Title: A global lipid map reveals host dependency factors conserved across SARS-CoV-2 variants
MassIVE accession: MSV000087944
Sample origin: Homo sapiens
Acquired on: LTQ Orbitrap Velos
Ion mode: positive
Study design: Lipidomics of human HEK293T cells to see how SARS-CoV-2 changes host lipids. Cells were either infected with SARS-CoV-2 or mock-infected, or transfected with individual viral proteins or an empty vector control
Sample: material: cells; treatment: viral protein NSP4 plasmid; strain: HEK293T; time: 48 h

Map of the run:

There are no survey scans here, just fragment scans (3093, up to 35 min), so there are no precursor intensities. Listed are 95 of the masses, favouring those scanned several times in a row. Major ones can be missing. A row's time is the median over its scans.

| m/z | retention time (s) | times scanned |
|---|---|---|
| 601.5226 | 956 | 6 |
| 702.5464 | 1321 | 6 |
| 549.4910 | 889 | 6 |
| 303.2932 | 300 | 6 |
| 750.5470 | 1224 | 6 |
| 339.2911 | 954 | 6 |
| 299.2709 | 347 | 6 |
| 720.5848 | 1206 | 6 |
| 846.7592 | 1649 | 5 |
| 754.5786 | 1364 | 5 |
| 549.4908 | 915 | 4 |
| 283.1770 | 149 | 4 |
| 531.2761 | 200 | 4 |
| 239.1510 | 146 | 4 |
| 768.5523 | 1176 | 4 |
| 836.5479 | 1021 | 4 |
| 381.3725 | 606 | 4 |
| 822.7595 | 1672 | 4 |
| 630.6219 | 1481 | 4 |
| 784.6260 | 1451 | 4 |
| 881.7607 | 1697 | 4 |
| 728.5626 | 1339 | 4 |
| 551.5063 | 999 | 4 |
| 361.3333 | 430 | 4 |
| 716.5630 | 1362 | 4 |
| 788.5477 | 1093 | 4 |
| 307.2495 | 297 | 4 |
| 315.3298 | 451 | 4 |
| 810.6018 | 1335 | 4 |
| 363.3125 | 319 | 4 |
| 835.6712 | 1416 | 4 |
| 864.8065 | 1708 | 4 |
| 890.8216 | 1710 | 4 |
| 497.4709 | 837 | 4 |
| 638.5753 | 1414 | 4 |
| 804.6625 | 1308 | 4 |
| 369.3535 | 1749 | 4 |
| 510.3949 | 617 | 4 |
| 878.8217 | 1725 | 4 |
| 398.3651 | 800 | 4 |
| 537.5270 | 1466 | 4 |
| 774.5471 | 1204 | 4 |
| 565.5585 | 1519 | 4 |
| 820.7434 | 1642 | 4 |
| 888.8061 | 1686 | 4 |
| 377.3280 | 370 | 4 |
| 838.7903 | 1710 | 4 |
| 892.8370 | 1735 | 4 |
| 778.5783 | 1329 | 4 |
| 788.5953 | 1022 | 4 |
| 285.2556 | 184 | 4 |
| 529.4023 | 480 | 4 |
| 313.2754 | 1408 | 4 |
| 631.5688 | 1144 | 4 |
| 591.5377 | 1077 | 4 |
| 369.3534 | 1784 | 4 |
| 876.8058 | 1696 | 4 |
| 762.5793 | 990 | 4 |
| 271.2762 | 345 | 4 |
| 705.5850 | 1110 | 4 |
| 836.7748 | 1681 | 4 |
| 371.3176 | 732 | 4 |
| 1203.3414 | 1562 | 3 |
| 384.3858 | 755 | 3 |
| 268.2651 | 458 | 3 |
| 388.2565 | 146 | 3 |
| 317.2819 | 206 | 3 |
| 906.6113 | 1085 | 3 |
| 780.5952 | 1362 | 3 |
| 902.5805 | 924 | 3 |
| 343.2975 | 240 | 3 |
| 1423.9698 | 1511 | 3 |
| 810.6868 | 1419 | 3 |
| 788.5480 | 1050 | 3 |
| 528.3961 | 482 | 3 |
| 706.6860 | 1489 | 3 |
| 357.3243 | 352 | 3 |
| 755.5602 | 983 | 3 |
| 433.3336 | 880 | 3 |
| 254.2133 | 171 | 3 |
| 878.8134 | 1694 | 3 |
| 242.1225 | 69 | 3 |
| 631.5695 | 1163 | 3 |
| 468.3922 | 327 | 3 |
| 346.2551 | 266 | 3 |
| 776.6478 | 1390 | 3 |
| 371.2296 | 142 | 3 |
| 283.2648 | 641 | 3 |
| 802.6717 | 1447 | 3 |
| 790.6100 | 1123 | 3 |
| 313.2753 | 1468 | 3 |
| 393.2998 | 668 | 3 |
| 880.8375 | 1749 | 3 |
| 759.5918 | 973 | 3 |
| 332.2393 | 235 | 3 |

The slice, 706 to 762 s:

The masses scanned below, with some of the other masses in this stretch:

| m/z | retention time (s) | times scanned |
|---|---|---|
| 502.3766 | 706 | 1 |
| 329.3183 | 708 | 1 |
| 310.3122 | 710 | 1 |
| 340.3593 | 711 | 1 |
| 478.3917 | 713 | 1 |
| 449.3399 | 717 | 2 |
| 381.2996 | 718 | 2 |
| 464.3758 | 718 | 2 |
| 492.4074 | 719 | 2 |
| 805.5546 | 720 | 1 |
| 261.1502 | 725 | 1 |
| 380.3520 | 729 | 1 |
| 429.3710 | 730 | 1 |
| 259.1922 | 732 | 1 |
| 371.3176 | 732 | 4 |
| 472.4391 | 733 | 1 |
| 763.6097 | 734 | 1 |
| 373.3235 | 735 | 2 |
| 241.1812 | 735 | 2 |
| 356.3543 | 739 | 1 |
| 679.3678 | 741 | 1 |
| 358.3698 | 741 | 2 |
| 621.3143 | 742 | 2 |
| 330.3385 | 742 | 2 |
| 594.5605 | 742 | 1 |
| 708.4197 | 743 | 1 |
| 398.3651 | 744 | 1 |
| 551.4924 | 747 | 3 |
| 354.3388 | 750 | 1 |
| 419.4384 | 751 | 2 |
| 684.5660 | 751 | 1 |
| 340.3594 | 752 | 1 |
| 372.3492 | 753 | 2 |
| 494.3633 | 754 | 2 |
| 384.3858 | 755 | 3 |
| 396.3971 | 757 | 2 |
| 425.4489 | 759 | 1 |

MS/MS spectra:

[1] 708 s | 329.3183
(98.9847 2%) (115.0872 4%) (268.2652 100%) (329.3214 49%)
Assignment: The ion is C19H41N2O2+. Confidence 0.92.
Possible structures for C19H40N2O2 [M+H]+ (probability):
N,N-dimethyl-3-(tetradecanoylamino)propan-1-amine oxide, CCCCCCCCCCCCCC(=O)NCCC[N+](C)(C)[O-], p=37%
not listed, p=63%
Assigned peaks:
m/z 329.3214 C19H41N2O2+ precursor
m/z 268.2652 C17H34NO+ loss of C2H7NO
m/z 115.0872 C5H11N2O+

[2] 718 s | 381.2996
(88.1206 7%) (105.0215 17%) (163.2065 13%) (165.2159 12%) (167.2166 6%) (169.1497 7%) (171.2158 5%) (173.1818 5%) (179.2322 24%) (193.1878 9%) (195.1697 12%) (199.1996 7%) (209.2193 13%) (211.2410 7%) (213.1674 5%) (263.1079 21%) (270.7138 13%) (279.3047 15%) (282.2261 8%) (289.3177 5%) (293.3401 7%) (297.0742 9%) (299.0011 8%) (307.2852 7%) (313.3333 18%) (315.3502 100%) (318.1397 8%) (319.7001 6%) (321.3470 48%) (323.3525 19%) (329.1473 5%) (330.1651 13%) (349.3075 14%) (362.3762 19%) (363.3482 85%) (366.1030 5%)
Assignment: Best ion formula, uncertain: C21H42NaO4+. This ion alone may not settle the call. Some main peaks are unassigned, so the spectrum may be mixed.

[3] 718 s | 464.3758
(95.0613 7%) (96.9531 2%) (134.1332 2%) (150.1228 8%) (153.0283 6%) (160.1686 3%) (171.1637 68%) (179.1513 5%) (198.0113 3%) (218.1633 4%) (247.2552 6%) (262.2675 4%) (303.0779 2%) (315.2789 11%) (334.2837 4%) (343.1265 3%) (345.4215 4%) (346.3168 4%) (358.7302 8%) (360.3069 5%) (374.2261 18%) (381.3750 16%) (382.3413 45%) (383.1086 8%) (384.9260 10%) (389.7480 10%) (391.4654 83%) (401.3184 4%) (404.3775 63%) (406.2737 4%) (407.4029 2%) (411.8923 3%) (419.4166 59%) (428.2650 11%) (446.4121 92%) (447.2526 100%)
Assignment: Best ion formula, uncertain: C28H50NO4+. Some main peaks are unassigned, so the spectrum may be mixed.

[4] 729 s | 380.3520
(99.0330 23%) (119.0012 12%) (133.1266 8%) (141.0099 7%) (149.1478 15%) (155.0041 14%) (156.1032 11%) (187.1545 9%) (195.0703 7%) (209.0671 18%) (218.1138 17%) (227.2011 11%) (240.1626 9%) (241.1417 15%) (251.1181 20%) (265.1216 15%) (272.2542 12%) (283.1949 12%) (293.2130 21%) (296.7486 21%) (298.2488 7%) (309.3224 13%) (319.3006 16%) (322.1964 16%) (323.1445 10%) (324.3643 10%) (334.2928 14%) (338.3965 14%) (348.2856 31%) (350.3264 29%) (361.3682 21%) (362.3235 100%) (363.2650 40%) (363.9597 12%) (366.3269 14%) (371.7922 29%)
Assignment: Best ion formula, uncertain: C22H47NNaO2+. This ion alone may not settle the call. Some main peaks are unassigned, so the spectrum may be mixed.

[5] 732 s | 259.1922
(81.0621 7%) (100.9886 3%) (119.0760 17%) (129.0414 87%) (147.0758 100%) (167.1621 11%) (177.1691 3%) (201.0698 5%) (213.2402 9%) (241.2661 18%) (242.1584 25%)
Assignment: Best ion formula, uncertain: C14H27O4+. A better scan would help confirm this. Some main peaks are unassigned, so the spectrum may be mixed.

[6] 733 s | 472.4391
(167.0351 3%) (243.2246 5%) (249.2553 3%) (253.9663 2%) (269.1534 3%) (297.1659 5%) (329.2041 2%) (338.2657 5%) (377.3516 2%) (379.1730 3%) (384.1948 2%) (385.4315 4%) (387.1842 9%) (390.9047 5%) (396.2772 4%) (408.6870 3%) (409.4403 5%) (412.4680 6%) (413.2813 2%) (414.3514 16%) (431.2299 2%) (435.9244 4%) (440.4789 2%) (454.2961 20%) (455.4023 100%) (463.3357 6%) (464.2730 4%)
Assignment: Best ion formula, uncertain: C28H58NO4+. A better scan would help confirm this. Some main peaks are unassigned, so the spectrum may be mixed.

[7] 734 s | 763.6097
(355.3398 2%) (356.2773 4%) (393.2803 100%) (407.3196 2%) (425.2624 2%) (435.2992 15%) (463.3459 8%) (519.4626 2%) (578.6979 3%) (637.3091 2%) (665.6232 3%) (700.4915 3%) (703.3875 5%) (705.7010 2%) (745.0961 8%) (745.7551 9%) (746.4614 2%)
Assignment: Best ion formula, uncertain: C44H84NaO8+. Confidence 0.59.
Assigned peaks:
m/z 435.2992 C22H43O8+
m/z 393.2803 C27H37O2+

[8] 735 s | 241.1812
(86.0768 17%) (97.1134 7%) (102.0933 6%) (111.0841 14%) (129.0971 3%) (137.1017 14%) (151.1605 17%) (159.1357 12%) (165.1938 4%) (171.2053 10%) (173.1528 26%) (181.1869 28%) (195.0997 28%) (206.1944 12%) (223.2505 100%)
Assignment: The ion is C14H25O3+. A better scan would help confirm this. Some main peaks are unassigned, so the spectrum may be mixed.

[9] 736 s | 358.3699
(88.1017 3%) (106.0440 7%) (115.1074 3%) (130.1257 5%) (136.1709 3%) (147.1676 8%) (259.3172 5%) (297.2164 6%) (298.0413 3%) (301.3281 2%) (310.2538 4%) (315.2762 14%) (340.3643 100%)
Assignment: Best ion formula, uncertain: C22H48NO2+.

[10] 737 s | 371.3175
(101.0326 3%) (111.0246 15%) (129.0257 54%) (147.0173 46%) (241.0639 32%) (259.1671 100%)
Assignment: The ion is C22H43O4+. A better scan would help confirm this. Some main peaks are unassigned, so the spectrum may be mixed.

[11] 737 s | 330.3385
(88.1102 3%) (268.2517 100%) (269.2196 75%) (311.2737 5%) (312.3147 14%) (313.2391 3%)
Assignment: Best ion formula, uncertain: C20H44NO2+. Some main peaks are unassigned, so the spectrum may be mixed.

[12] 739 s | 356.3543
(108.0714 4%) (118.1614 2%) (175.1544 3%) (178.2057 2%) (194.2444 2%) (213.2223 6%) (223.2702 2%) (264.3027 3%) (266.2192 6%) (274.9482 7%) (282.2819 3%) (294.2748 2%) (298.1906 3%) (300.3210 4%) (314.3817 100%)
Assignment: The ion is C22H46NO2+. Some main peaks are unassigned, so the spectrum may be mixed.

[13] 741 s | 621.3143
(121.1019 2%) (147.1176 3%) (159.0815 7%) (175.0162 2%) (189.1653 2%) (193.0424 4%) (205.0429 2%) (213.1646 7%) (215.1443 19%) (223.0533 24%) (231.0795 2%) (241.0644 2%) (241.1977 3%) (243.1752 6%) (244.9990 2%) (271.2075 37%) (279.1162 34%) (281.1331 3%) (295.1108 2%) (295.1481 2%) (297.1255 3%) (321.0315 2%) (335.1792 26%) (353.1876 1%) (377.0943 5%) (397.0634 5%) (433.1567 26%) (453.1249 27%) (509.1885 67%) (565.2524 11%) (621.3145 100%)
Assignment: Likely formula C33H50O7P2 ([M+H]+, ion C33H51O7P2+). Confidence 0.96. Class: Benzene and substituted derivatives.
Assigned peaks:
m/z 621.3145 C33H51O7P2+ precursor
m/z 565.2524 C29H43O7P2+ loss of C4H8
m/z 509.1885 C25H35O7P2+
m/z 453.1249 C21H27O7P2+
m/z 433.1567 C19H31O7P2+
m/z 397.0634 C17H19O7P2+
m/z 377.0943 C15H23O7P2+
m/z 335.1792 C19H28O3P+
m/z 279.1162 C15H20O3P+
m/z 271.2075 C19H27O+
m/z 243.1752 C17H23O+
m/z 223.0533 C11H12O3P+
m/z 215.1443 C15H19O+
m/z 213.1646 C16H21+
m/z 159.0815 C11H11O+
m/z 147.1176 C11H15+

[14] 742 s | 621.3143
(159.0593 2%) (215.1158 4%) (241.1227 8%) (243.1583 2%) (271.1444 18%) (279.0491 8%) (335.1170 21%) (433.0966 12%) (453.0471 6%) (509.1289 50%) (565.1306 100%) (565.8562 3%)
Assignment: The ion is C33H51O7P2+. A better scan would help confirm this. Some main peaks are unassigned, so the spectrum may be mixed.

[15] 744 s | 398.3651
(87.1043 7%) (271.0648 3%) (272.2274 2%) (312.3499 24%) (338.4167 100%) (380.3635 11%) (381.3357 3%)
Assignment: Best ion formula, uncertain: C24H48NO3+. A better scan would help confirm this. Some main peaks are unassigned, so the spectrum may be mixed.

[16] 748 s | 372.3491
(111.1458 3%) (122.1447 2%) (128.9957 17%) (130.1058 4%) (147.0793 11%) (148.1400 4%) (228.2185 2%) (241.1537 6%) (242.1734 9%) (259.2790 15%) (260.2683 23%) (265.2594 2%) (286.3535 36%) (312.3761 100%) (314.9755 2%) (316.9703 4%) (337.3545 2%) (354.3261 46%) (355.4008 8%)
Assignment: Best ion formula, uncertain: C22H46NO3+. Some main peaks are unassigned, so the spectrum may be mixed.

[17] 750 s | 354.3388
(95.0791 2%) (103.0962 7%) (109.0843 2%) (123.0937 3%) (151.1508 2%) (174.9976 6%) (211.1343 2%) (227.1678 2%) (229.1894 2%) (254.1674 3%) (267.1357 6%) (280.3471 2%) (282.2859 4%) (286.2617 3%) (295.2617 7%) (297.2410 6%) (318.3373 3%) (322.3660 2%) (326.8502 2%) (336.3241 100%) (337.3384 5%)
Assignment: The ion is C22H44NO2+. A better scan would help confirm this.

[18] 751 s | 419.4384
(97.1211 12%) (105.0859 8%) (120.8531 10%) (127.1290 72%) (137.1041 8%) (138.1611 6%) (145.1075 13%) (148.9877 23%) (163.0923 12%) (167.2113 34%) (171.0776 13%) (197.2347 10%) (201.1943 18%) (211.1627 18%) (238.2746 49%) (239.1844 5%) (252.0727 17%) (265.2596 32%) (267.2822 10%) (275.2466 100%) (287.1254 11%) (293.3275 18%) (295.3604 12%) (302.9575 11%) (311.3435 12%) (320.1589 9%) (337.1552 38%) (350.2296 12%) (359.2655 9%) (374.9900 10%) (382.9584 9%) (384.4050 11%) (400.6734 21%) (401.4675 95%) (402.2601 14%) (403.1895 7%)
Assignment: Best ion formula, uncertain: C28H55N2+.

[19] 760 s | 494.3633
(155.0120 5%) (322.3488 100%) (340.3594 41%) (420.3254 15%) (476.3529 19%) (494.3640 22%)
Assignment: [M+H]+ of LPE O-20:1, C25H52NO6P. Confidence 0.91.
Assigned peaks:
m/z 494.3640 C25H53NO6P+ precursor
m/z 476.3529 C25H51NO5P+ loss of H2O
m/z 420.3254 C22H47NO4P+ loss of C3H6O2
m/z 340.3594 C22H46NO+
m/z 322.3488 C22H44N+
m/z 155.0120 C3H8O5P+

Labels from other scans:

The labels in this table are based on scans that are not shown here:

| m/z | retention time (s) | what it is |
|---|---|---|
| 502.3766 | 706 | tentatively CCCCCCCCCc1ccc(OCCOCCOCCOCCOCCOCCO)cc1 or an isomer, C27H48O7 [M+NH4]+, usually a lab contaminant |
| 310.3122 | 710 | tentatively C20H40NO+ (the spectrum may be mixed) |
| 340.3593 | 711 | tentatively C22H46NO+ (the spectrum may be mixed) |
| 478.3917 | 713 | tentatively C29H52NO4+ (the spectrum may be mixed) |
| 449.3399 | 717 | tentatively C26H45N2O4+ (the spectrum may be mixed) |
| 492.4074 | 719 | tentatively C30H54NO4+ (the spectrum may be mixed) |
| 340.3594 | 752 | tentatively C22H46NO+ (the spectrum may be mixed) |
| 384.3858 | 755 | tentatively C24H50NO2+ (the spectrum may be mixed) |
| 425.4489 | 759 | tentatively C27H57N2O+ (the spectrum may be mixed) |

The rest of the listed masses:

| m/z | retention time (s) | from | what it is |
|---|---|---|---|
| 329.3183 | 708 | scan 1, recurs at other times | C19H41N2O2+ (perhaps background, or a peak's tail) |
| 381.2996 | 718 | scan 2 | tentatively C21H42NaO4+ (the spectrum may be mixed) |
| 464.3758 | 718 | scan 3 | tentatively C28H50NO4+ (the spectrum may be mixed) |
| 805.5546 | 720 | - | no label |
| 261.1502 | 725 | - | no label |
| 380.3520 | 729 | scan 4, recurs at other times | tentatively C22H47NNaO2+ (the spectrum may be mixed) (perhaps background, or a peak's tail) |
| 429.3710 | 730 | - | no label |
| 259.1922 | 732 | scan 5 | tentatively C14H27O4+ (the spectrum may be mixed) |
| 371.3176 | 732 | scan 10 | probably C22H43O4+ (the spectrum may be mixed) |
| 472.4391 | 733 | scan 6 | tentatively C28H58NO4+ (the spectrum may be mixed) |
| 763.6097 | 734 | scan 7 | tentatively C44H84NaO8+ |
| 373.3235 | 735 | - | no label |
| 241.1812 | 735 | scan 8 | probably C14H25O3+ (the spectrum may be mixed) |
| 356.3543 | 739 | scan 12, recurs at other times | probably C22H46NO2+ (the spectrum may be mixed) (perhaps background, or a peak's tail) |
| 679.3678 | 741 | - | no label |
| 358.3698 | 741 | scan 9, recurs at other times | tentatively C22H48NO2+ (perhaps background, or a peak's tail) |
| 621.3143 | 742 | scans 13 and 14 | probably C33H50O7P2 [M+H]+ |
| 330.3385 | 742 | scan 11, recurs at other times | tentatively C20H44NO2+ (the spectrum may be mixed) (perhaps background, or a peak's tail) |
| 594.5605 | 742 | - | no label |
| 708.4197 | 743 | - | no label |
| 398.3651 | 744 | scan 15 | tentatively C24H48NO3+ (the spectrum may be mixed) |
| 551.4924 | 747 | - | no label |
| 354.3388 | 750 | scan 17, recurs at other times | probably C22H44NO2+ (perhaps background, or a peak's tail) |
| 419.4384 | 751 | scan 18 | tentatively C28H55N2+ |
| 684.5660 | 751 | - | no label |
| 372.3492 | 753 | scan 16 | tentatively C22H46NO3+ (the spectrum may be mixed) |
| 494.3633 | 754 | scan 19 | LPE O-20:1, C25H52NO6P [M+H]+ |
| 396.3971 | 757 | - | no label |